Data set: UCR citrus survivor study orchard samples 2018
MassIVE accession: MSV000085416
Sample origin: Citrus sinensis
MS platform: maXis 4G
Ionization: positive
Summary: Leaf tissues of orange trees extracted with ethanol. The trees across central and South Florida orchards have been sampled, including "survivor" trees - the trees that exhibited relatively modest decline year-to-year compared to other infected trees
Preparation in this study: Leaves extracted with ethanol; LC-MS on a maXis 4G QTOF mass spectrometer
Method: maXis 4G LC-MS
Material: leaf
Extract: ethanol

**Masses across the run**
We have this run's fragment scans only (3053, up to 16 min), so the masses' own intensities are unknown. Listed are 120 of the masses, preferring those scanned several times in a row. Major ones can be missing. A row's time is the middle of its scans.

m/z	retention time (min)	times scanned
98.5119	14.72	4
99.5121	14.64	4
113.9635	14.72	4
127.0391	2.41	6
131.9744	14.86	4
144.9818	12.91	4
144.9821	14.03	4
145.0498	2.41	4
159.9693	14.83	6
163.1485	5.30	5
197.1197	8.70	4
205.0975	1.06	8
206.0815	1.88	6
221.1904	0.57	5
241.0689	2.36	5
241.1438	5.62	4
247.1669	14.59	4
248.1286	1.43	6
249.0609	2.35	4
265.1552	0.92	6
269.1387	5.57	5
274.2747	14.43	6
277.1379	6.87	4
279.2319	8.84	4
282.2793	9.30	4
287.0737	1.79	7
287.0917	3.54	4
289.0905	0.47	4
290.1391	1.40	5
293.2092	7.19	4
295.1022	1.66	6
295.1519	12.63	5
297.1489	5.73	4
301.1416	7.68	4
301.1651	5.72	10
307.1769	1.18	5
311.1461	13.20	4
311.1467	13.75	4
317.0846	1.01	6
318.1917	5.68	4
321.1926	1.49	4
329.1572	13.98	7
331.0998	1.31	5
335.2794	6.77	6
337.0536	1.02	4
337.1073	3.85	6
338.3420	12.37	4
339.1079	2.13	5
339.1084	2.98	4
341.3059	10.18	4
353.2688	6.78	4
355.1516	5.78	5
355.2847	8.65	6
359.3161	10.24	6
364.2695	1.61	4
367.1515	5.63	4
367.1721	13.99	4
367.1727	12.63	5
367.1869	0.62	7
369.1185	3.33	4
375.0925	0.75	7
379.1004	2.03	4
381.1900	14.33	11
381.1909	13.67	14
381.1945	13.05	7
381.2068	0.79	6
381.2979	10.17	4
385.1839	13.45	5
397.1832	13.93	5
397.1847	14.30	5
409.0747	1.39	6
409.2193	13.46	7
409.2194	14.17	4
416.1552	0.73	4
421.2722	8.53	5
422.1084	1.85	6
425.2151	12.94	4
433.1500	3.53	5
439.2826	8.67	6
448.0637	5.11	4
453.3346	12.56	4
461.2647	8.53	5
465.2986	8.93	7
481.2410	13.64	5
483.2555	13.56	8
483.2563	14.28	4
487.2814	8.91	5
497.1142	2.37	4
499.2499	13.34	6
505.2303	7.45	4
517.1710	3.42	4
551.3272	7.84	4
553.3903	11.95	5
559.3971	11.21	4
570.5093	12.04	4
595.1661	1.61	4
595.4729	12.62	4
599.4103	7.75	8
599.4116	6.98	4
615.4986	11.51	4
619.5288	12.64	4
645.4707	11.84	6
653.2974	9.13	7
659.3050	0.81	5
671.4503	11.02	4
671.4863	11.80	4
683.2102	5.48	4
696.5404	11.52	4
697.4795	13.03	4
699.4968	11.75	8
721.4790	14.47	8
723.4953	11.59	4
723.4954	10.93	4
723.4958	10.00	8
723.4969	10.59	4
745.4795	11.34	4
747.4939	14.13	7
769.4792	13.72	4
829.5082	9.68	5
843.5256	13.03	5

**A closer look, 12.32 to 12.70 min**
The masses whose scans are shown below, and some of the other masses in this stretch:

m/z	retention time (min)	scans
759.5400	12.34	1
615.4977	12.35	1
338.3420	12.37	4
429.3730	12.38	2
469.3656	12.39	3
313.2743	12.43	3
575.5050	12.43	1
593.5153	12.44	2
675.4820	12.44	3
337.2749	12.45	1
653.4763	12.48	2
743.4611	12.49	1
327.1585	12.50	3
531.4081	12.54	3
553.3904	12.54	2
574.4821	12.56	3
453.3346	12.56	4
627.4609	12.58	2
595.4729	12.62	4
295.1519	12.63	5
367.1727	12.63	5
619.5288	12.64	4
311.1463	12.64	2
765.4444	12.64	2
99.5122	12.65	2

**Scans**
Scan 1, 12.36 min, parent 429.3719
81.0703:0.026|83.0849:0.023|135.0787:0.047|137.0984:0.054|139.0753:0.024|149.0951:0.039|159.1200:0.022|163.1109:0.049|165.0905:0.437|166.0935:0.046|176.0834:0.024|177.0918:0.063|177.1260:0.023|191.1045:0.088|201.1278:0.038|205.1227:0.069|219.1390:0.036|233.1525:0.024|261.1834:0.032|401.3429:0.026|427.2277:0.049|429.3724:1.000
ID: Composition C29H49O2+; not identified further.
Candidates for C29H48O2 [M+H]+, with the chance of each:
  Cc1c(C)c2c(c(C)c1O)CCC(C)(C=CCC(C)CCCC(C)CCCC(C)C)O2 (0.26)
  other (0.74)
Fragment ions:
  m/z 81.0703 C6H9+
  m/z 83.0849 C6H11+
  m/z 139.0753 C8H11O2+
  m/z 149.0951 C10H13O+
  m/z 163.1109 C11H15O+
  m/z 165.0905 C10H13O2+
  m/z 177.0918 C11H13O2+
  m/z 201.1278 C14H17O+
  m/z 205.1227 C13H17O2+
  m/z 233.1525 C15H21O2+
  m/z 261.1834 C17H25O2+
  m/z 429.3724 C29H49O2+ (precursor)

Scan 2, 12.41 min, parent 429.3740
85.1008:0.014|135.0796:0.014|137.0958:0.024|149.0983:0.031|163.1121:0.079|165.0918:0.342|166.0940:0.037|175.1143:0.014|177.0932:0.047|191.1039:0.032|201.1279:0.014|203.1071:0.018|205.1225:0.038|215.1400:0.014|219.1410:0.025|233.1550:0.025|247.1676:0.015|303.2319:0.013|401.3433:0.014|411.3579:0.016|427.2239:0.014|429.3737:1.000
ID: Composition C29H49O2+; not identified further. Class: Prenol lipids. This scan alone may not settle the call.
Candidates for C29H48O2 [M+H]+, with the chance of each:
  Cc1c(C)c2c(c(C)c1O)C=CC(C)(CCCC(C)CCCC(C)CCCC(C)C)O2 (0.24)
  C=C(C)C(CCC(C)CCCC(C)C)CCC1(C)CCc2c(C)c(O)c(C)c(C)c2O1 (0.04)
  other (0.72)
Fragment ions:
  m/z 135.0796 C9H11O+
  m/z 137.0958 C9H13O+
  m/z 163.1121 C11H15O+
  m/z 165.0918 C10H13O2+
  m/z 201.1279 C14H17O+
  m/z 203.1071 C13H15O2+
  m/z 205.1225 C13H17O2+
  m/z 429.3737 C29H49O2+ (precursor)

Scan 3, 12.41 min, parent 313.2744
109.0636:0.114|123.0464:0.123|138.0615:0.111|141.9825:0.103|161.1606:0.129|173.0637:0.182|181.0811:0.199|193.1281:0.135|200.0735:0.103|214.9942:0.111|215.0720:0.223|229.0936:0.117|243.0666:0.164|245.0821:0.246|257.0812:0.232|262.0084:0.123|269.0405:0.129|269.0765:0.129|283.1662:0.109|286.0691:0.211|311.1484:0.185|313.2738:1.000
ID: Best ion formula, uncertain: C19H37O3+. This scan alone may not settle the call. Some main peaks are unassigned, so the spectrum may be mixed.

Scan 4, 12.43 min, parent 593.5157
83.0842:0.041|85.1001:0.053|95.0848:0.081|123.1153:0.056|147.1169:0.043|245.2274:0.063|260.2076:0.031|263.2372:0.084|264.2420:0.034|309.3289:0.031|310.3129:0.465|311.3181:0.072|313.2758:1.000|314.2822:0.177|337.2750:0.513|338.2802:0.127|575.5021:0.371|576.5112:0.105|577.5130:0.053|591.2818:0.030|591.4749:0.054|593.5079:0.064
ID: Composition C37H69O5+; not identified further. This scan alone may not settle the call.

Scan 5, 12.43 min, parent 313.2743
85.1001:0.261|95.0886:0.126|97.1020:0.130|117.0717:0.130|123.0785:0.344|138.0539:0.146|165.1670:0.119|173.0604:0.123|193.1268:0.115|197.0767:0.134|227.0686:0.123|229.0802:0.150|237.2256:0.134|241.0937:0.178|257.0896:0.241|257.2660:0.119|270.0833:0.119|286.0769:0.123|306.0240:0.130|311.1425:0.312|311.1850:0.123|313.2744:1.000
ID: Composition C19H37O3+; not identified further. This scan alone may not settle the call. Some main peaks are unassigned, so the spectrum may be mixed.

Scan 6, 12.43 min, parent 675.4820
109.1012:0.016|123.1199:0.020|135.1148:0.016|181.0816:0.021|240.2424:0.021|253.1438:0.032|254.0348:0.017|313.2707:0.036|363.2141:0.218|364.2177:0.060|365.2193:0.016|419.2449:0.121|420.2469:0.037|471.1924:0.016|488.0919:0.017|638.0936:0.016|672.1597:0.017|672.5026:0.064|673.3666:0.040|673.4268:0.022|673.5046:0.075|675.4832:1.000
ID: Best ion formula, uncertain: C38H68NaO8+.

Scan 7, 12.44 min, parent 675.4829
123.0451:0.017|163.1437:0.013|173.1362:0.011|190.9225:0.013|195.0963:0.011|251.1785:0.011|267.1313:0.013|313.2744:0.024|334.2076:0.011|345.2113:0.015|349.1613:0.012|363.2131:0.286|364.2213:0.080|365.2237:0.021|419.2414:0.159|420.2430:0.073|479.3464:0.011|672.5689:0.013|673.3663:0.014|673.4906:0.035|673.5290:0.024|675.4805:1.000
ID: Best ion formula, uncertain: C38H68NaO8+. This scan alone may not settle the call.
Candidates for C38H68O8 [M+Na]+, with the chance of each:
  CCCCCCCCCCCCCCCC(=O)OCC(O)C1OC(=O)C(OC(=O)CCCCCCCCCCCCCCC)=C1O (0.27)
  CCCCCCCCCCCCCCCC(=O)OCC(OC(=O)CCCCCCCCCCCCCCC)C1OC(=O)C(O)=C1O (0.14)
  CCCCCCCCCCCCCCCC(=O)OC1=C(O)C(=O)OC1C(CO)OC(=O)CCCCCCCCCCCCCCC (0.07)
  other (0.52)
Fragment ions:
  m/z 313.2744 C19H37O3+
  m/z 349.1613 C17H26NaO6+
  m/z 363.2131 C19H32NaO5+
  m/z 419.2414 C22H36NaO6+
  m/z 675.4805 C38H68NaO8+ (precursor)

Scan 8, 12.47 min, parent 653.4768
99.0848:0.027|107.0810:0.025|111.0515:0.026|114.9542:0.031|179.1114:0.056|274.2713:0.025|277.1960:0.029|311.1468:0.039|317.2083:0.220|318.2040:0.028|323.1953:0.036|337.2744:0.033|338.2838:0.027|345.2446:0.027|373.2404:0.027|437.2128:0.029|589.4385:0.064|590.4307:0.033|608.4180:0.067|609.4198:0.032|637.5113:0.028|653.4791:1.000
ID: Losses from the precursor: C2H7N to 608.4180. By mass alone: 107.0810 C3H11N2O2+.

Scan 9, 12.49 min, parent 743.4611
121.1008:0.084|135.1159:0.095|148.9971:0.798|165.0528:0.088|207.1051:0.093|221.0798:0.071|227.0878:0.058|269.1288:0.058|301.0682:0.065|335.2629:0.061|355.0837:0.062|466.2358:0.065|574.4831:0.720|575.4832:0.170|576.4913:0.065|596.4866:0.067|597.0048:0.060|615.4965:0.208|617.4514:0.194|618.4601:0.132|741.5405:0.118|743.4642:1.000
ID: C41H69NaO8P+; most likely C41H69O8P as [M+Na]+. No structure assigned. Another ion of the same compound would help confirm this.
Fragment ions:
  m/z 121.1008 C9H13+
  m/z 135.1159 C10H15+
  m/z 148.9971 C2H7NaO4P+
  m/z 165.0528 C7H10NaO3+
  m/z 221.0798 C12H13O4+
  m/z 227.0878 C9H16NaO5+
  m/z 575.4832 C40H63O2+
  m/z 743.4642 C41H69NaO8P+ (precursor)

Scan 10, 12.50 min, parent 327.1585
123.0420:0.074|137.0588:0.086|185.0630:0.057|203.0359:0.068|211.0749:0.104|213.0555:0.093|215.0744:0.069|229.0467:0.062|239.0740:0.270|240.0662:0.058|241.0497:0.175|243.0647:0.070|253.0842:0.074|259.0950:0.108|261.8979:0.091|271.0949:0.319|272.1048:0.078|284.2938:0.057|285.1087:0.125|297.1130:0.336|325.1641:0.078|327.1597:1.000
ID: Composition C20H23O4+; not identified further. This scan alone may not settle the call.

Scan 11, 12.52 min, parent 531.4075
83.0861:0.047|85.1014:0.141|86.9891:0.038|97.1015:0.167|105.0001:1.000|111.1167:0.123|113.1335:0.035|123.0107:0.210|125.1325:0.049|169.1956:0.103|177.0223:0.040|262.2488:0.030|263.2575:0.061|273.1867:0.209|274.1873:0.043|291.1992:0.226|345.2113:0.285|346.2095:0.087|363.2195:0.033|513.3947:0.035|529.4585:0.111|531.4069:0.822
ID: [M+H]+ of C30H58O5S; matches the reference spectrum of CCCCCCCCCCCCOC(=O)CCSCCC(=O)OCCCCCCC(O)CCCCC. Chain, branch and double-bond positions are not determined. Class: Organic acids and derivatives / Carboxylic acids and derivatives.
Fragment ions:
  m/z 83.0861 C6H11+
  m/z 85.1014 C6H13+
  m/z 97.1015 C7H13+
  m/z 105.0001 C3H5O2S+
  m/z 111.1167 C8H15+
  m/z 123.0107 C3H7O3S+
  m/z 125.1325 C9H17+
  m/z 169.1956 C12H25+
  m/z 177.0223 C6H9O4S+
  m/z 273.1867 C15H29O2S+
  m/z 291.1992 C15H31O3S+
  m/z 363.2195 C18H35O5S+
  m/z 513.3947 C30H57O4S+ (loss of H2O)
  m/z 531.4069 C30H59O5S+ (precursor)

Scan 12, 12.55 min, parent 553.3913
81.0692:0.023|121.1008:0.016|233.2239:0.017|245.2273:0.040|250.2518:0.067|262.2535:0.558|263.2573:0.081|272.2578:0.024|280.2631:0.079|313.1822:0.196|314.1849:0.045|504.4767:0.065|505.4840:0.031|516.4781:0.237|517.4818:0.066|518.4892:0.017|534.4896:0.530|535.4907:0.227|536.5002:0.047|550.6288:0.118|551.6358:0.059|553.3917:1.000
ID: Comes out with scan 11, and together they fit one molecule, C30H58O5S, as [M+H]+ there and [M+Na]+ here. So this ion is probably C30H58NaO5S+.

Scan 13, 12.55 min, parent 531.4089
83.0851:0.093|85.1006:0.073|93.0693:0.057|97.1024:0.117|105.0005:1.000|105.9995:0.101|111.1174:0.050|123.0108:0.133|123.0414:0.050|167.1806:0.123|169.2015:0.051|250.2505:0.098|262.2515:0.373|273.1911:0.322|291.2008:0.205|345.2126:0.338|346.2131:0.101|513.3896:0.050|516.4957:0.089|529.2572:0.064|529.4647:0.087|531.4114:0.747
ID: By mass alone: 111.1174 C8H15+, 93.0693 C7H9+, 85.1006 C6H13+, 83.0851 C6H11+.

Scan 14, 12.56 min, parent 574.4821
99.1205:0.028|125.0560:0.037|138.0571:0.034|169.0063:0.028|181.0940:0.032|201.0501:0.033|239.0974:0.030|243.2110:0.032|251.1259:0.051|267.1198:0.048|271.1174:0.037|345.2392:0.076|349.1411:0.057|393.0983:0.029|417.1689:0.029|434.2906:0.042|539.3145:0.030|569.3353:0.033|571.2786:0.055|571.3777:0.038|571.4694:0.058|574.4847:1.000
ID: Best ion formula, uncertain: C36H64NO4+. This scan alone may not settle the call.

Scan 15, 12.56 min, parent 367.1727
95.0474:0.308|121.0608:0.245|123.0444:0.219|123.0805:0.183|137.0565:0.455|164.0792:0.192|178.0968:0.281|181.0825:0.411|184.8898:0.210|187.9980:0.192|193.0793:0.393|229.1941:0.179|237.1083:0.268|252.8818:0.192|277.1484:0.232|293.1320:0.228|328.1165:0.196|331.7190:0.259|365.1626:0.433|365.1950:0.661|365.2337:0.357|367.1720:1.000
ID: Best ion formula, uncertain: C17H28NaO7+. The call may need more than this one scan. Some main peaks are unassigned, so the spectrum may be mixed.

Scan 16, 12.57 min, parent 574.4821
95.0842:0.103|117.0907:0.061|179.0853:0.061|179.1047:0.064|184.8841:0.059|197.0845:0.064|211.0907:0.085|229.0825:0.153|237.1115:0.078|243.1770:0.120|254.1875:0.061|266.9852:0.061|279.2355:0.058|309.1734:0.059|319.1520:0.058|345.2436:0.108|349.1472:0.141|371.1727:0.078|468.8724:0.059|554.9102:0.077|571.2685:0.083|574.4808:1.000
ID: Best ion formula, uncertain: C36H64NO4+. This scan alone may not settle the call.

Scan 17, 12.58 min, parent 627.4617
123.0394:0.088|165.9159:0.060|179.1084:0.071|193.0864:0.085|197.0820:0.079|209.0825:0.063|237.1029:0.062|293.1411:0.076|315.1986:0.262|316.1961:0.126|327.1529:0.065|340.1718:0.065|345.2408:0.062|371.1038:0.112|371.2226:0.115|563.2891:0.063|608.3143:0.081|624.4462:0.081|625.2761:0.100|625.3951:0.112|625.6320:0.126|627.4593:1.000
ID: Best ion formula, uncertain: C37H64NaO6+. This scan alone may not settle the call.

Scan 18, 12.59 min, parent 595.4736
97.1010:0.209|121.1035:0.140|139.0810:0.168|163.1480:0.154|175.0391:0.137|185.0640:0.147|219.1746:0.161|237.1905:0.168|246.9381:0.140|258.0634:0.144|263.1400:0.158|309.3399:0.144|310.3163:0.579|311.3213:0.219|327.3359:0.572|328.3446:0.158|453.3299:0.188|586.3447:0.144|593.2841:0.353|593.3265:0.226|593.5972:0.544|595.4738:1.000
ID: By mass alone: 163.1480 C12H19+, 97.1010 C7H13+.

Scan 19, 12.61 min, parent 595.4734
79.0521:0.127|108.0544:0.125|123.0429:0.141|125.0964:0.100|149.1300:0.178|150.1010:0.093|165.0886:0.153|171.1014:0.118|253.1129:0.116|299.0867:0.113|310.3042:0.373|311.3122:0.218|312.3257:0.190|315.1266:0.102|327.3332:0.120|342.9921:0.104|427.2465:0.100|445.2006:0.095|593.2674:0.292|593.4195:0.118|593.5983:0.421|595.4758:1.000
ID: By mass alone: 171.1014 C9H15O3+, 125.0964 C8H13O+.

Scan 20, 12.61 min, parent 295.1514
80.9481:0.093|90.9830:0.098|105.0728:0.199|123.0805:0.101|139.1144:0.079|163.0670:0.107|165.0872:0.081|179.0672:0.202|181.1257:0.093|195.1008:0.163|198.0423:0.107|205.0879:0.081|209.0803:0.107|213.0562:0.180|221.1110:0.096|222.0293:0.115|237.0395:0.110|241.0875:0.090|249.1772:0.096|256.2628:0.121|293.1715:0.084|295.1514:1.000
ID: Best ion formula, uncertain: C14H24NaO5+. This scan alone may not settle the call.

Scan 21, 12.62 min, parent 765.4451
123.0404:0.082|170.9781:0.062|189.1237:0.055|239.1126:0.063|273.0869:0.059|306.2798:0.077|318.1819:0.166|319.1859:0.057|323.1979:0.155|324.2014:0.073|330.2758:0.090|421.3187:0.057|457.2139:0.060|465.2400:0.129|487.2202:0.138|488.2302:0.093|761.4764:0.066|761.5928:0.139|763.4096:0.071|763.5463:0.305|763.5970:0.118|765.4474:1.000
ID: Not annotated.

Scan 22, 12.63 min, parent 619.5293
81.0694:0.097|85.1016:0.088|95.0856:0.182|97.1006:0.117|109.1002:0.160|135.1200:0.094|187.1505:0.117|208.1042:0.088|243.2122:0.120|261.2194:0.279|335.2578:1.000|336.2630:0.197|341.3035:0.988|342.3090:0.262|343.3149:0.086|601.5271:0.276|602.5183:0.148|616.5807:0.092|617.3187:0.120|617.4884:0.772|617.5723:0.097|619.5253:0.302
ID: Best ion formula, uncertain: C39H71O5+.
Fragment ions:
  m/z 81.0694 C6H9+
  m/z 85.1016 C6H13+
  m/z 95.0856 C7H11+
  m/z 97.1006 C7H13+
  m/z 109.1002 C8H13+
  m/z 335.2578 C21H35O3+
  m/z 341.3035 C21H41O3+
  m/z 619.5253 C39H71O5+ (precursor)

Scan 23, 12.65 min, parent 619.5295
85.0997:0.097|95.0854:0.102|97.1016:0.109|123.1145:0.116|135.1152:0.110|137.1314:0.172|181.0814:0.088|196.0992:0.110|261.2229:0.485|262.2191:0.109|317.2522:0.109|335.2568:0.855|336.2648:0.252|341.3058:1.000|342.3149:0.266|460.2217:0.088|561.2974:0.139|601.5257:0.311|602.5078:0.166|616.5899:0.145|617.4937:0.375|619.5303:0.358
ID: Best ion formula, uncertain: C39H71O5+.
Fragment ions:
  m/z 95.0854 C7H11+
  m/z 97.1016 C7H13+
  m/z 137.1314 C10H17+
  m/z 335.2568 C21H35O3+
  m/z 336.2648 C21H36O3+•
  m/z 341.3058 C21H41O3+
  m/z 619.5303 C39H71O5+ (precursor)

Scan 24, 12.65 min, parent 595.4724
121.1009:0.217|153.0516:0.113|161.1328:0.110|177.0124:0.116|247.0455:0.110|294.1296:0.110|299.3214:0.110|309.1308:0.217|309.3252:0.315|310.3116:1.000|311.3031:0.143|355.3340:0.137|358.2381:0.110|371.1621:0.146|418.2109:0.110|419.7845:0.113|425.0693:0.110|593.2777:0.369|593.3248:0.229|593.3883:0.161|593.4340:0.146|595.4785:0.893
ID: By mass alone: 161.1328 C12H17+, 121.1009 C9H13+.

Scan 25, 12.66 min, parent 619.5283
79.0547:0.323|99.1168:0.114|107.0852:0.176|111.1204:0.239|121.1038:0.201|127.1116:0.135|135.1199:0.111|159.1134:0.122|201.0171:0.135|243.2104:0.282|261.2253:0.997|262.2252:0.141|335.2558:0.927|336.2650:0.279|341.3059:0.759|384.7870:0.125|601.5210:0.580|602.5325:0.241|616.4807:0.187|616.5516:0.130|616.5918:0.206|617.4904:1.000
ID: Best ion formula, uncertain: C39H71O5+.

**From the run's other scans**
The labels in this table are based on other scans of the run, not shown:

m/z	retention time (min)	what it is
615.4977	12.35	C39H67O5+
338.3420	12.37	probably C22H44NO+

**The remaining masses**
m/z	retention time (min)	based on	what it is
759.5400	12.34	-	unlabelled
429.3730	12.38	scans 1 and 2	C29H49O2+
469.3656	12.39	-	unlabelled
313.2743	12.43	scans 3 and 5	tentatively C19H37O3+ (the spectrum may be mixed)
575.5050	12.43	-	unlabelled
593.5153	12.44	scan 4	probably C37H69O5+
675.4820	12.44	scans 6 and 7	tentatively C38H68NaO8+
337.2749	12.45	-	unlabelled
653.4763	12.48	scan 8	unlabelled
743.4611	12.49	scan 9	probably C41H69O8P [M+Na]+
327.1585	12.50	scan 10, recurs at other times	probably C20H23O4+ (perhaps background, or a peak's tail)
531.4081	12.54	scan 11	putatively CCCCCCCCCCCCOC(=O)CCSCCC(=O)OCCCCCCC(O)CCCCC or an isomer, C30H58O5S [M+H]+, usually a lab contaminant
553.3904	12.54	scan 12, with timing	probably [M+Na]+ of the molecule that gives 531.4081 (putatively CCCCCCCCCCCCOC(=O)CCSCCC(=O)OCCCCCCC(O)CCCCC or an isomer), usually a lab contaminant
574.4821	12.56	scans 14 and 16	tentatively C36H64NO4+
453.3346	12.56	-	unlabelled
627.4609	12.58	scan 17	tentatively C37H64NaO6+
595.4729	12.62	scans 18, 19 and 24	unlabelled
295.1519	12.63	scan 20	tentatively C14H24NaO5+
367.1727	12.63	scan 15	tentatively C17H28NaO7+ (the spectrum may be mixed)
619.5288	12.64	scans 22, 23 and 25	tentatively C39H71O5+
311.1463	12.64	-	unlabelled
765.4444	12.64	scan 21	unlabelled
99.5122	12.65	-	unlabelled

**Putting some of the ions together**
- At 12.54 min, 2 masses probably come from one molecule, putatively CCCCCCCCCCCCOC(=O)CCSCCC(=O)OCCCCCCC(O)CCCCC or an isomer (C30H58O5S), usually a lab contaminant: 531.4081 [M+H]+ and 553.3904 [M+Na]+.